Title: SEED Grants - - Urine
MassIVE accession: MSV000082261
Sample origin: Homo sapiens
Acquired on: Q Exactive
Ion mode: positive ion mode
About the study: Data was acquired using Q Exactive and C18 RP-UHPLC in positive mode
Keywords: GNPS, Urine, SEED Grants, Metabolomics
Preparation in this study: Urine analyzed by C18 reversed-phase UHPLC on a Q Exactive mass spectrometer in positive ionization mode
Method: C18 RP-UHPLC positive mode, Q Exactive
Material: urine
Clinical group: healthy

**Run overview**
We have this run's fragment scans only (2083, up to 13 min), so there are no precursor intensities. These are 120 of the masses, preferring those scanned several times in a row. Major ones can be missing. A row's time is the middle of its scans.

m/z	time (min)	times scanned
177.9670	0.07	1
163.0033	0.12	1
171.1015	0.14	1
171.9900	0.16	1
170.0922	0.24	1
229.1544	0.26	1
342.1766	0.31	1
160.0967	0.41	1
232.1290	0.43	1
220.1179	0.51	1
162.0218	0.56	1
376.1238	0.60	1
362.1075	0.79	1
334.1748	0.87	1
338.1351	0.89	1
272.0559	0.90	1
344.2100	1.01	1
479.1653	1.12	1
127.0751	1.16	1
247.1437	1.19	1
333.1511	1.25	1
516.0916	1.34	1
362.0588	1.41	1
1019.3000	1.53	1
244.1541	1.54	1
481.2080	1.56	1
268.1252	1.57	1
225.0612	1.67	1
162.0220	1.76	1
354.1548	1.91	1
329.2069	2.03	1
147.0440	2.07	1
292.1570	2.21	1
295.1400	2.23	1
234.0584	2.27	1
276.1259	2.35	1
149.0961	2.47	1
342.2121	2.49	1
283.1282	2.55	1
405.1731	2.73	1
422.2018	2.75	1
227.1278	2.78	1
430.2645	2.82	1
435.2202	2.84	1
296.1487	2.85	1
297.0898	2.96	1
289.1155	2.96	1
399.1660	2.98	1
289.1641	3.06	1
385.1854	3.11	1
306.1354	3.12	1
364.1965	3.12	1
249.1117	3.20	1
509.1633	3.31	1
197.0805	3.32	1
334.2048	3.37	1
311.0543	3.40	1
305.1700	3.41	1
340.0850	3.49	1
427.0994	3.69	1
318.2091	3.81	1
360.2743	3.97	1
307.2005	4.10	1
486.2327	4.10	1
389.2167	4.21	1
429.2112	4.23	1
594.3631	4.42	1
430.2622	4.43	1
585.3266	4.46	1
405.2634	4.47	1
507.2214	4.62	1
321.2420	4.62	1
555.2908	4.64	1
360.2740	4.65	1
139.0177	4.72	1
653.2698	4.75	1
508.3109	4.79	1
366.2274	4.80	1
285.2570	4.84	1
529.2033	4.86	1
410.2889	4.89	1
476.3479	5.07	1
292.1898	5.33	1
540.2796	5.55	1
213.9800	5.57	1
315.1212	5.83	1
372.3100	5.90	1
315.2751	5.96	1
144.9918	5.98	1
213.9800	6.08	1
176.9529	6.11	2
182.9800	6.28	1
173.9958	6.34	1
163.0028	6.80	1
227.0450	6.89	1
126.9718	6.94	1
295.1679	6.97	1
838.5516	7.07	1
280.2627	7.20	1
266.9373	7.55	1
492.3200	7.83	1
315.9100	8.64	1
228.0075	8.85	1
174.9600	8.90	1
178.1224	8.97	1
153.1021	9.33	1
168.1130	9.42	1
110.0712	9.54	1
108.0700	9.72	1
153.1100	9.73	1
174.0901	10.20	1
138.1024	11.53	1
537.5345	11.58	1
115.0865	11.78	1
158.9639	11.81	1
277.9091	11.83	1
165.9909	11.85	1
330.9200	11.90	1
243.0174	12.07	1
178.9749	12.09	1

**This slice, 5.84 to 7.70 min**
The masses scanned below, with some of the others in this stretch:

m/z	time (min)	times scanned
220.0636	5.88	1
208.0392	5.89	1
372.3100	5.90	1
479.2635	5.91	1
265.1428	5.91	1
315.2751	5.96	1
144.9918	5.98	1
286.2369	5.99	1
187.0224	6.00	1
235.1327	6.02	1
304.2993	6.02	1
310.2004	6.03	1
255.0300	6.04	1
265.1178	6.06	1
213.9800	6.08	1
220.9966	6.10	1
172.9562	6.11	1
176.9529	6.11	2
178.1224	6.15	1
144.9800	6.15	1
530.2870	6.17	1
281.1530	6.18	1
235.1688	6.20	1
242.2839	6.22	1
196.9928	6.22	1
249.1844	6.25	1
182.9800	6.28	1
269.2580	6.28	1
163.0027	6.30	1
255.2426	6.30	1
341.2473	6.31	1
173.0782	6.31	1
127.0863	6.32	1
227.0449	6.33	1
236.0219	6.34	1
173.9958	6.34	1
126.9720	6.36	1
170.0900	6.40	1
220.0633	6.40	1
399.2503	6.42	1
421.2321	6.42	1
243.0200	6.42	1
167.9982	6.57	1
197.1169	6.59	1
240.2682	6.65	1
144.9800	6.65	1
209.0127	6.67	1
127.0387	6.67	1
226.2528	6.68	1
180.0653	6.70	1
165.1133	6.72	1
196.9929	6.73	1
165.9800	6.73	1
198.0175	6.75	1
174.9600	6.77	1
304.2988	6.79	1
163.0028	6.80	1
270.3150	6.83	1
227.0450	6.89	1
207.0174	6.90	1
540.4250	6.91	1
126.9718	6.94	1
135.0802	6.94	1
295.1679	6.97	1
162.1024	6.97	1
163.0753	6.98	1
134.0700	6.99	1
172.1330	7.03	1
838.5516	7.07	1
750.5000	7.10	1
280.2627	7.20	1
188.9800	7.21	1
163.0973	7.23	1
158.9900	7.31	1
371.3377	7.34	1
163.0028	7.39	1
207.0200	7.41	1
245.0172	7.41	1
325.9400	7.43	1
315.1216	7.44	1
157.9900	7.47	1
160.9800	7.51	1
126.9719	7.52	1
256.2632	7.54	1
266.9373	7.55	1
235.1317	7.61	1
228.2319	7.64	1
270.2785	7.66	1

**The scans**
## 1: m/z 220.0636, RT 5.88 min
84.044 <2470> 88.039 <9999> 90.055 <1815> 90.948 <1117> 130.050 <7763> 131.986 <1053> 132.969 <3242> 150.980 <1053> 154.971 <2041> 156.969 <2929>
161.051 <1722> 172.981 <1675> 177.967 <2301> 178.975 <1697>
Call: C8H14NO4S+; most likely C8H13NO4S as [M+H]+. No structure assigned. Class: Carboxylic acids and derivatives.
Peak assignments: m/z 130.050 C5H8NO3+; m/z 90.055 C3H8NO2+; m/z 88.039 C3H6NO2+; m/z 84.044 C4H6NO+

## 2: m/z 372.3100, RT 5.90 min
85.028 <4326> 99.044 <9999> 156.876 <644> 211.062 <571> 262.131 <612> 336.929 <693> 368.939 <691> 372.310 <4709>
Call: Ion formula probably C21H42NO4+.
Peak assignments: m/z 372.310 C21H42NO4+ (precursor); m/z 99.044 C5H7O2+; m/z 85.028 C4H5O2+

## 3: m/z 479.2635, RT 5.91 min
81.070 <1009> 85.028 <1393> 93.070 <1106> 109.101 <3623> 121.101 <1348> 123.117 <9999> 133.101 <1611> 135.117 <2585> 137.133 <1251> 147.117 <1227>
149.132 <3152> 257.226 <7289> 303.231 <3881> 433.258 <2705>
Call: Composition C26H39O8+; not identified further.
Peak assignments: m/z 433.258 C25H37O6+; m/z 303.231 C20H31O2+; m/z 257.226 C19H29+; m/z 149.132 C11H17+; m/z 147.117 C11H15+; m/z 137.133 C10H17+; m/z 135.117 C10H15+; m/z 133.101 C10H13+; m/z 123.117 C9H15+; m/z 121.101 C9H13+; m/z 109.101 C8H13+; m/z 93.070 C7H9+; m/z 85.028 C4H5O2+; m/z 81.070 C6H9+

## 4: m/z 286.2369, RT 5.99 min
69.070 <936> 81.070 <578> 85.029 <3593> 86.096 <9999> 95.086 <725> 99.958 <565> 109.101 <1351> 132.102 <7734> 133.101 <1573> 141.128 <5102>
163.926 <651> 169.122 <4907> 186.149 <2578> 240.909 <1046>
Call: [M+H]+ of Leu-C10:0 (C16H31NO3); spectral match. CCCCCCCCCC(=O)NC(CC(C)C)C(=O)O Regioisomers cannot be ruled out by MS2.
Peak assignments: m/z 186.149 C10H20NO2+; m/z 169.122 C10H17O2+; m/z 141.128 C9H17O+; m/z 133.101 C10H13+; m/z 132.102 C6H14NO2+; m/z 109.101 C8H13+; m/z 95.086 C7H11+; m/z 86.096 C5H12N+; m/z 85.029 C4H5O2+; m/z 81.070 C6H9+; m/z 69.070 C5H9+

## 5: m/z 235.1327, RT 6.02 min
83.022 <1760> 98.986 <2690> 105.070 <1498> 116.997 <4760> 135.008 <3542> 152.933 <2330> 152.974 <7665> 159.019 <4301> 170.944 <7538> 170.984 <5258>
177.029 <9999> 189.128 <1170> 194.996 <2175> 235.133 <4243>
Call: Ion formula probably C14H19O3+. The call may need more than this one scan. Some main peaks are unassigned, so the spectrum may be mixed.

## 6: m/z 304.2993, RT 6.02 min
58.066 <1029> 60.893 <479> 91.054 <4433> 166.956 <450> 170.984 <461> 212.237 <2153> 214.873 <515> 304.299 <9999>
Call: [M]+ of C21H38N: Benzododecinium, CCCCCCCCCCCC[N+](C)(C)Cc1ccccc1, or an isomer much like it. Class: Benzene and substituted derivatives.
Peak assignments: m/z 304.299 C21H38N+ (precursor); m/z 212.237 C14H30N+; m/z 91.054 C7H7+; m/z 58.066 C3H8N+

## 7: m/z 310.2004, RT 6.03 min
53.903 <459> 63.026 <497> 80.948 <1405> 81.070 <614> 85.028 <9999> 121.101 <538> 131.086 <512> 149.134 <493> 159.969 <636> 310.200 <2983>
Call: Ion formula probably C17H28NO4+. Class: Fatty Acyls.
Peak assignments: m/z 310.200 C17H28NO4+ (precursor); m/z 131.086 C10H11+; m/z 121.101 C9H13+; m/z 85.028 C4H5O2+; m/z 81.070 C6H9+

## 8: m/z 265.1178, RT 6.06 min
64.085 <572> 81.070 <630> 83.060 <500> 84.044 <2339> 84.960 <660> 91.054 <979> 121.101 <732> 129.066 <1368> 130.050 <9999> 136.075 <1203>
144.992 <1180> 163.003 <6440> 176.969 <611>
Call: C13H16N2O4, [M+H]+: Phenylacetylglutamine or an isomer (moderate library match). C(C(O)=NC(CCC(=N)O)C(=O)O)c1ccccc1. Belongs to Organic acids and derivatives > Carboxylic acids and derivatives.
Peak assignments: m/z 136.075 C8H10NO+; m/z 130.050 C5H8NO3+; m/z 129.066 C5H9N2O2+; m/z 91.054 C7H7+; m/z 84.044 C4H6NO+; m/z 83.060 C4H7N2+

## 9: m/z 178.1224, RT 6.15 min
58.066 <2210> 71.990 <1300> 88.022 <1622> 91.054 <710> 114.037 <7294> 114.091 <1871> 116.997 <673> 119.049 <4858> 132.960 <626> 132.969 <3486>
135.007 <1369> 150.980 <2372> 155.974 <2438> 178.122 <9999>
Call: C11H16NO+; most likely C11H15NO as [M+H]+. No structure assigned.

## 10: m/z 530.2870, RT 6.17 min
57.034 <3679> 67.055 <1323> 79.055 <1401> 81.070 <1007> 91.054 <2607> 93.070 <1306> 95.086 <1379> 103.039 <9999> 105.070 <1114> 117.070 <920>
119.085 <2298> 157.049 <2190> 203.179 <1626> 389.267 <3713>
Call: Composition C26H45NO8P+; not identified further. Class: Glycerophospholipids.
Peak assignments: m/z 389.267 C24H37O4+; m/z 203.179 C15H23+; m/z 157.049 C7H9O4+; m/z 119.085 C9H11+; m/z 117.070 C9H9+; m/z 105.070 C8H9+; m/z 103.039 C4H7O3+; m/z 95.086 C7H11+; m/z 93.070 C7H9+; m/z 91.054 C7H7+; m/z 81.070 C6H9+; m/z 79.055 C6H7+; m/z 67.055 C5H7+; m/z 57.034 C3H5O+

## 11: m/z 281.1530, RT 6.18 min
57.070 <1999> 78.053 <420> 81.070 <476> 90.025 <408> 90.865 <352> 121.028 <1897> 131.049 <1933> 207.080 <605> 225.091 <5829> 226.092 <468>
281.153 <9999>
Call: Ion formula probably C19H21O2+.
Peak assignments: m/z 281.153 C19H21O2+ (precursor); m/z 225.091 C15H13O2+; m/z 207.080 C15H11O+; m/z 131.049 C9H7O+; m/z 121.028 C7H5O2+; m/z 81.070 C6H9+; m/z 57.070 C4H9+

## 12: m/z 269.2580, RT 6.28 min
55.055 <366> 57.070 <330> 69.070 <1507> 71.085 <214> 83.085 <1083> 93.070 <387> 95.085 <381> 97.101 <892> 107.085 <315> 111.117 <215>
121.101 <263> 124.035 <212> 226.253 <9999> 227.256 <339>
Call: Ion formula probably C16H33N2O+.
Peak assignments: m/z 226.253 C15H32N+; m/z 97.101 C7H13+; m/z 83.085 C6H11+; m/z 69.070 C5H9+

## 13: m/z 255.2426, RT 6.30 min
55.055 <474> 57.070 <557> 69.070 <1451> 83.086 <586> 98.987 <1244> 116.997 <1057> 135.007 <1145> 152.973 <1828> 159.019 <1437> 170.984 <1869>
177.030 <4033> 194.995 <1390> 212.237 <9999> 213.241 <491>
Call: Precursor loses HNCO to 212.237. By mass alone: 83.086 C6H11+, 69.070 C5H9+, 57.070 C4H9+.

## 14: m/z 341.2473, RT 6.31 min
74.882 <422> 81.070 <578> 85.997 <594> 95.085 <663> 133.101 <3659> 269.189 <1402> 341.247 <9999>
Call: Ion formula probably C23H33O2+.
Ranked candidates for C23H32O2 [M+H]+: C=C(CC)OC1CCC2C3CCC4=CC(=O)CCC4(C)C3=CCC12C (0.14); C#CCOC(=O)C1(C)CCCC2(C)C3CCC(C(C)C)=CC3=CCC12 (0.03); something else (0.83)
Peak assignments: m/z 341.247 C23H33O2+ (precursor); m/z 269.189 C19H25O+; m/z 133.101 C10H13+; m/z 95.085 C7H11+; m/z 81.070 C6H9+

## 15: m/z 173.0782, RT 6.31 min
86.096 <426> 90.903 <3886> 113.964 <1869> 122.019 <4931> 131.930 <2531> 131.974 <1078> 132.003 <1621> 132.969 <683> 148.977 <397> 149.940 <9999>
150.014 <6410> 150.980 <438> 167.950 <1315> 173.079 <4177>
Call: Ion formula probably C6H14NaO4+. The call may need more than this one scan. Some main peaks are unassigned, so the spectrum may be mixed.

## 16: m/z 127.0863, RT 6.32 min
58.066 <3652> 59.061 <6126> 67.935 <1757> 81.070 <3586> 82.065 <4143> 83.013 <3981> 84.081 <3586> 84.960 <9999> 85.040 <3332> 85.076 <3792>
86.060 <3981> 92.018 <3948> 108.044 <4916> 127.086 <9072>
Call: Composition C6H11N2O+; not identified further.
Peak assignments: m/z 127.086 C6H11N2O+ (precursor); m/z 86.060 C4H8NO+; m/z 85.076 C4H9N2+; m/z 85.040 C3H5N2O+; m/z 84.081 C5H10N+; m/z 82.065 C5H8N+; m/z 59.061 C2H7N2+; m/z 58.066 C3H8N+

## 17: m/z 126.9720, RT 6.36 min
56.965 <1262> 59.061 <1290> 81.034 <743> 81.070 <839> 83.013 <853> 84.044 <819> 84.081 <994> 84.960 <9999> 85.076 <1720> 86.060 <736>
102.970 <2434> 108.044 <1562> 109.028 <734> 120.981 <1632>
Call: Likely inorganic or metal-containing ion.

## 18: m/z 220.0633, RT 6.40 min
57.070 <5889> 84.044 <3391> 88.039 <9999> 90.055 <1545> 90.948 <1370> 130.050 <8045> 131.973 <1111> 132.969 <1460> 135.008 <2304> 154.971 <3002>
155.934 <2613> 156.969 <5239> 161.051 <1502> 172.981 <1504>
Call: C8H14NO4S+; most likely C8H13NO4S as [M+H]+. No structure assigned. Class: Carboxylic acids and derivatives.
Peak assignments: m/z 130.050 C5H8NO3+; m/z 90.055 C3H8NO2+; m/z 88.039 C3H6NO2+; m/z 84.044 C4H6NO+; m/z 57.070 C4H9+

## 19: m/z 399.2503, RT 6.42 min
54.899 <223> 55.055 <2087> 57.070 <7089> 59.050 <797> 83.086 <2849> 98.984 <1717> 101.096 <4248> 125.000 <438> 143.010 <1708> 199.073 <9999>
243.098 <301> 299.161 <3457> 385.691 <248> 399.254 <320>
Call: [M+H]+ of C18H39O7P: Tri(butoxyethyl)phosphate, CCCCOCCOP(=O)(OCCOCCCC)OCCOCCCC. Class: Organic phosphoric acids and derivatives.
Ranked candidates for C18H39O7P [M+H]+: Tri(butoxyethyl)phosphate, CCCCOCCOP(=O)(OCCOCCCC)OCCOCCCC (0.97); something else (0.03)
Peak assignments: m/z 399.254 C18H40O7P+ (precursor); m/z 299.161 C12H28O6P+ from *OP(=O)(OCCOCCCC)OCCOCCCC; m/z 199.073 C6H16O5P+; m/z 143.010 C2H8O5P+; m/z 125.000 C2H6O4P+; m/z 101.096 C6H13O+ from *CCOCCCC; m/z 98.984 H4O4P+; m/z 83.086 C6H11+; m/z 59.050 C3H7O+; m/z 57.070 C4H9+ from *CCCC; m/z 55.055 C4H7+

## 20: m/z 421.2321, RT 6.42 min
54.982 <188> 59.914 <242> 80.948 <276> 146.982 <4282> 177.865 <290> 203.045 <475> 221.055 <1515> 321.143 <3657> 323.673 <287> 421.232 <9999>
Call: Comes out with scan 19, and together they fit one molecule, C18H39O7P, as [M+H]+ there and [M+Na]+ here. So this ion is probably C18H39NaO7P+.
Ranked candidates for C18H39O7P [M+Na]+: Tri(butoxyethyl)phosphate, CCCCOCCOP(=O)(OCCOCCCC)OCCOCCCC (0.17); something else (0.83)
Peak assignments: m/z 421.232 C18H39NaO7P+ (precursor); m/z 321.143 C12H27NaO6P+; m/z 221.055 C6H15NaO5P+; m/z 203.045 C6H13NaO4P+; m/z 146.982 C2H5NaO4P+

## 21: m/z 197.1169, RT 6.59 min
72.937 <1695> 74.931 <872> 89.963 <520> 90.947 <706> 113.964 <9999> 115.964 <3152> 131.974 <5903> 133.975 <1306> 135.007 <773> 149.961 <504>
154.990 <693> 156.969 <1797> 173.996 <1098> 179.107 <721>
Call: Ion formula probably C11H17O3+. Some main peaks are unassigned, so the spectrum may be mixed.

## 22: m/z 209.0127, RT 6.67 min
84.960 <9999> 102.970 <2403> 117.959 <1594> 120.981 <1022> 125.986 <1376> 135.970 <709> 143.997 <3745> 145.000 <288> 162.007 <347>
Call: Likely inorganic or metal-containing ion.

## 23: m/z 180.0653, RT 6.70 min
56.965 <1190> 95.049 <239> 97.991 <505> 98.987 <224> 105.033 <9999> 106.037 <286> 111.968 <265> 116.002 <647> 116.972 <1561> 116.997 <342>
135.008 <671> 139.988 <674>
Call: Composition C9H10NO3+; not identified further. Class: Benzene and substituted derivatives.
Peak assignments: m/z 105.033 C7H5O+

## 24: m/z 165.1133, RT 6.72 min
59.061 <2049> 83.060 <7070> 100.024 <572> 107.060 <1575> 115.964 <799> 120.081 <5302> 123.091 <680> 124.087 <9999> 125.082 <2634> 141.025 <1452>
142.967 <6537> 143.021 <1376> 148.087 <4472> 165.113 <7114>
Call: Composition C8H13N4+; not identified further.
Peak assignments: m/z 165.113 C8H13N4+ (precursor); m/z 148.087 C8H10N3+; m/z 125.082 C5H9N4+; m/z 124.087 C6H10N3+; m/z 123.091 C7H11N2+; m/z 107.060 C6H7N2+; m/z 83.060 C4H7N2+; m/z 59.061 C2H7N2+

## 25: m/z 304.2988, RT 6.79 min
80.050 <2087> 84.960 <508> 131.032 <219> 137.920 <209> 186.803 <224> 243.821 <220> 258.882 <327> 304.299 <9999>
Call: [M]+ of C21H38N: Cetylpyridinium, CCCCCCCCCCCCCCCC[n+]1ccccc1, or an isomer much like it. Class: Pyridines and derivatives.
Peak assignments: m/z 304.299 C21H38N+ (precursor); m/z 80.050 C5H6N+

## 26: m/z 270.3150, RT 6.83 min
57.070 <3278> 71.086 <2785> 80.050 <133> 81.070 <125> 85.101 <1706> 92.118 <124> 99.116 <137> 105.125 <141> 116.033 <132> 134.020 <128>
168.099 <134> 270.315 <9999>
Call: Composition C18H40N+; not identified further. Class: Organonitrogen compounds.
Peak assignments: m/z 270.315 C18H40N+ (precursor); m/z 99.116 C7H15+; m/z 85.101 C6H13+; m/z 71.086 C5H11+; m/z 57.070 C4H9+

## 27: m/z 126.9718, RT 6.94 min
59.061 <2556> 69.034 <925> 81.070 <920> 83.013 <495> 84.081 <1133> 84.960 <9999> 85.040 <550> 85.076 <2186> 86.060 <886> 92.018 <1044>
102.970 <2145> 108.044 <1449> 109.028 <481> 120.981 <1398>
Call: Likely inorganic or metal-containing ion. This scan alone may not settle the call.

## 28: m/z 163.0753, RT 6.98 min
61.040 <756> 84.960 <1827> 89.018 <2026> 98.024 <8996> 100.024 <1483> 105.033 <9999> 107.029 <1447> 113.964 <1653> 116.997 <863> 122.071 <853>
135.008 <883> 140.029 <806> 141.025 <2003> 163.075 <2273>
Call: Composition C10H11O2+; not identified further.

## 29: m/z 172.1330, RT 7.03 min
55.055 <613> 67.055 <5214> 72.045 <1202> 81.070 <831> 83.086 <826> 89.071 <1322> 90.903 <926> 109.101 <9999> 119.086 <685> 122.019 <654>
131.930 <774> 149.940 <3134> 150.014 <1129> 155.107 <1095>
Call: C9H18NO2+; most likely C9H14O2 as [M+NH4]+. No structure assigned.
Peak assignments: m/z 155.107 C9H15O2+; m/z 119.086 C9H11+; m/z 109.101 C8H13+; m/z 83.086 C6H11+; m/z 81.070 C6H9+; m/z 67.055 C5H7+; m/z 55.055 C4H7+

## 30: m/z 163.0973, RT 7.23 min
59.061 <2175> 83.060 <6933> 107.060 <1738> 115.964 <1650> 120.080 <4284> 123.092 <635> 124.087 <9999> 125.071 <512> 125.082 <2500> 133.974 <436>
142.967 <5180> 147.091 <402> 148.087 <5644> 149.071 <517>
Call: Ion formula probably C8H11N4+.
Peak assignments: m/z 125.082 C5H9N4+; m/z 124.087 C6H10N3+; m/z 123.092 C7H11N2+; m/z 107.060 C6H7N2+; m/z 83.060 C4H7N2+; m/z 59.061 C2H7N2+

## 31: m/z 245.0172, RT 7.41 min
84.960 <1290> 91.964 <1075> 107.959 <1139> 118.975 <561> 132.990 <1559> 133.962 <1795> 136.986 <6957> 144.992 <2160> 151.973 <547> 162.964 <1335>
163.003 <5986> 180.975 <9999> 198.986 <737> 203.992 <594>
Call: Likely inorganic or metal-containing ion.

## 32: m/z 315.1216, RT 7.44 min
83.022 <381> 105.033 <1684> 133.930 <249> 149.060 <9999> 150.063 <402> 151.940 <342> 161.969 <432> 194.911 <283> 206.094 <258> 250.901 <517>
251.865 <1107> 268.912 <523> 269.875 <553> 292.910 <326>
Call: Tentatively Diethylene glycol dibenzoate, O=C(OCCOCCOC(=O)c1ccccc1)c1ccccc1 (C18H18O5, [M+H]+). This scan alone may not settle the call.
Ranked candidates for C18H18O5 [M+H]+: Diethylene glycol dibenzoate, O=C(OCCOCCOC(=O)c1ccccc1)c1ccccc1 (0.66); something else (0.34)
Peak assignments: m/z 149.060 C9H9O2+; m/z 105.033 C7H5O+

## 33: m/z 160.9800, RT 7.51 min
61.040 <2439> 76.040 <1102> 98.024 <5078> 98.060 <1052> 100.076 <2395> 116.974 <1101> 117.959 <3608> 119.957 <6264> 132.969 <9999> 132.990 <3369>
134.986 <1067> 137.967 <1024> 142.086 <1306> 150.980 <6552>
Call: Likely inorganic or metal-containing ion.

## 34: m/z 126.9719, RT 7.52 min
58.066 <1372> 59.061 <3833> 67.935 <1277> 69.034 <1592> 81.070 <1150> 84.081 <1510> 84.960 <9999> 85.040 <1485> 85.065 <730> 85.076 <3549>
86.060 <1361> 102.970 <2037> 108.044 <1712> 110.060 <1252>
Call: Unknown.

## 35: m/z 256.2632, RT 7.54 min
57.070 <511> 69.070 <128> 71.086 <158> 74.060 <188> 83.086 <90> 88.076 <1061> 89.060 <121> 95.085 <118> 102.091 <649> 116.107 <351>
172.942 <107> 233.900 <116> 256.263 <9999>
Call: [M+H]+ of Palmitamide (C16H33NO); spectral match. CCCCCCCCCCCCCCCC(N)=O Lipid shorthand: FA 16:0 amide. Chain, branch and double-bond positions are not determined. Belongs to Lipids and lipid-like molecules / Fatty Acyls.
Peak assignments: m/z 256.263 C16H34NO+ (precursor); m/z 116.107 C6H14NO+; m/z 102.091 C5H12NO+; m/z 95.085 C7H11+; m/z 88.076 C4H10NO+; m/z 83.086 C6H11+; m/z 74.060 C3H8NO+; m/z 71.086 C5H11+; m/z 69.070 C5H9+; m/z 57.070 C4H9+

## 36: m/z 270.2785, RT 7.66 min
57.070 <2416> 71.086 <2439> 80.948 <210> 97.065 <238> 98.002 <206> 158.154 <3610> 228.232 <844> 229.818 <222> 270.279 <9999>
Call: C17H36NO+; most likely C17H35NO as [M+H]+. No structure assigned.
Ranked candidates for C17H35NO [M+H]+: N,N-bis(2-ethylhexyl)formamide, CCCCC(CC)CN(C=O)CC(CC)CCCC (0.28); N,N-dioctylformamide, CCCCCCCCN(C=O)CCCCCCCC (0.06); N-octylnonanamide, CCCCCCCCNC(=O)CCCCCCCC (0.04); something else (0.62)
Peak assignments: m/z 270.279 C17H36NO+ (precursor); m/z 228.232 C14H30NO+; m/z 158.154 C9H20NO+; m/z 97.065 C6H9O+; m/z 71.086 C5H11+; m/z 57.070 C4H9+

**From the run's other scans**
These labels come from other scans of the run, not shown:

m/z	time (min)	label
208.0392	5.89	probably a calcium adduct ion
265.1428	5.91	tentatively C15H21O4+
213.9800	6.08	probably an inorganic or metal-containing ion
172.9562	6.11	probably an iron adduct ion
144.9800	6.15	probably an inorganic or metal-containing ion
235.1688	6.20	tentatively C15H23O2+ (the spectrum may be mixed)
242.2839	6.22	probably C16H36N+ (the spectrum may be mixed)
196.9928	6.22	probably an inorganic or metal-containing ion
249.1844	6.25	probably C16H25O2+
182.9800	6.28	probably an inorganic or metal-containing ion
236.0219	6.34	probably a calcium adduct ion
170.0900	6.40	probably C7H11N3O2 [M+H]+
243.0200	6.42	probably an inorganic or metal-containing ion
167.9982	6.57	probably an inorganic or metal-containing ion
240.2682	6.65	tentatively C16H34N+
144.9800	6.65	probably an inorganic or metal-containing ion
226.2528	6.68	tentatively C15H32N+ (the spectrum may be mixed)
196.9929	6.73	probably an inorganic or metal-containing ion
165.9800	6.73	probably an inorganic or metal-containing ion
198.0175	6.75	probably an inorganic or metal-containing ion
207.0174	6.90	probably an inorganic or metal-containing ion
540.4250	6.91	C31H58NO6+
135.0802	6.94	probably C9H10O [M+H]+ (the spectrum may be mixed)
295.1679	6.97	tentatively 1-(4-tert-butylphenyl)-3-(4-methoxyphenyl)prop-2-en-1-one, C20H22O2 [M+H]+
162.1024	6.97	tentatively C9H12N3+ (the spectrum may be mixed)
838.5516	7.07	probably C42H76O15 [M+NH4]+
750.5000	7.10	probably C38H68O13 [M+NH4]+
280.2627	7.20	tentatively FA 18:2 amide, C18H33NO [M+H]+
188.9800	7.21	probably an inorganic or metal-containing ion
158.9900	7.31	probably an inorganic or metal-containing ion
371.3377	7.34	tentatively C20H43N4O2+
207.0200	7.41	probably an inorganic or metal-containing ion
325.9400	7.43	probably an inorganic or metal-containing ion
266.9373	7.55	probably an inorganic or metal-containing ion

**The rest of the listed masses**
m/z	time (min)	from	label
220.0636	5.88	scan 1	probably C8H13NO4S [M+H]+
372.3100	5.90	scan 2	tentatively C21H42NO4+
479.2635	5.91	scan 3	C26H39O8+
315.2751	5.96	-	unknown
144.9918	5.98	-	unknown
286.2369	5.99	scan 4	putatively Leu-C10:0 or an isomer, C16H31NO3 [M+H]+
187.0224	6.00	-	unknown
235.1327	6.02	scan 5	tentatively C14H19O3+ (the spectrum may be mixed)
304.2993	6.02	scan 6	Benzododecinium or an isomer, C21H38N [M]+, usually a lab contaminant
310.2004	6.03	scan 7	tentatively C17H28NO4+
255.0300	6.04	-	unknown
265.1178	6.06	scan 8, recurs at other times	tentatively Phenylacetylglutamine or an isomer, C13H16N2O4 [M+H]+ (perhaps background, or a peak's tail)
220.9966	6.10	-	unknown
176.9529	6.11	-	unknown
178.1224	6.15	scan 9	probably C11H15NO [M+H]+
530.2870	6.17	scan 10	C26H45NO8P+
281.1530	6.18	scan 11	tentatively C19H21O2+
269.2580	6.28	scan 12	tentatively C16H33N2O+
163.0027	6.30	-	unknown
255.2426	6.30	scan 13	unknown
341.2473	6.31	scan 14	tentatively C23H33O2+
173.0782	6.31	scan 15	tentatively C6H14NaO4+ (the spectrum may be mixed)
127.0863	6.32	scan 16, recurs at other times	C6H11N2O+ (perhaps background, or a peak's tail)
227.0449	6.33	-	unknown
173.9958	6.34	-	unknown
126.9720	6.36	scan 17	probably an inorganic or metal-containing ion
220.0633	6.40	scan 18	probably C8H13NO4S [M+H]+
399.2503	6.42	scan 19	Tri(butoxyethyl)phosphate, C18H39O7P [M+H]+, usually a lab contaminant
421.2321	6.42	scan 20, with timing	probably [M+Na]+ of the molecule that gives 399.2503 (Tri(butoxyethyl)phosphate), usually a lab contaminant
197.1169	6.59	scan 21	tentatively C11H17O3+ (the spectrum may be mixed)
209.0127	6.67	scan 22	probably an inorganic or metal-containing ion
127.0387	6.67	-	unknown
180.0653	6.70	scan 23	C9H10NO3+
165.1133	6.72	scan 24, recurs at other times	C8H13N4+ (perhaps background, or a peak's tail)
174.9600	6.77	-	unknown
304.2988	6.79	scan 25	Cetylpyridinium or an isomer, C21H38N [M]+, usually a lab contaminant
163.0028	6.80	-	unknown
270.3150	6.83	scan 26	C18H40N+
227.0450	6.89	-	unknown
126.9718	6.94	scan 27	probably an inorganic or metal-containing ion
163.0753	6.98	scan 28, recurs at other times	probably C10H11O2+ (perhaps background, or a peak's tail)
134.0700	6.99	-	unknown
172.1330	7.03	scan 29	probably C9H14O2 [M+NH4]+
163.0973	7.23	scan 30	tentatively C8H11N4+
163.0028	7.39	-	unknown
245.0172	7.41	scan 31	probably an inorganic or metal-containing ion
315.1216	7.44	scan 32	tentatively Diethylene glycol dibenzoate, C18H18O5 [M+H]+, usually a lab contaminant
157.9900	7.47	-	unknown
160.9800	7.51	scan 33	probably an inorganic or metal-containing ion
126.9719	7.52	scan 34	unknown
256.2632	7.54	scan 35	putatively Palmitamide or an isomer, C16H33NO [M+H]+, usually a lab contaminant
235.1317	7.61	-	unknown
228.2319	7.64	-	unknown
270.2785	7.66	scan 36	probably C17H35NO [M+H]+

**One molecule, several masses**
- At 6.42 min, 2 masses probably come from one molecule, Tri(butoxyethyl)phosphate (C18H39O7P), usually a lab contaminant: 399.2503 [M+H]+ and 421.2321 [M+Na]+.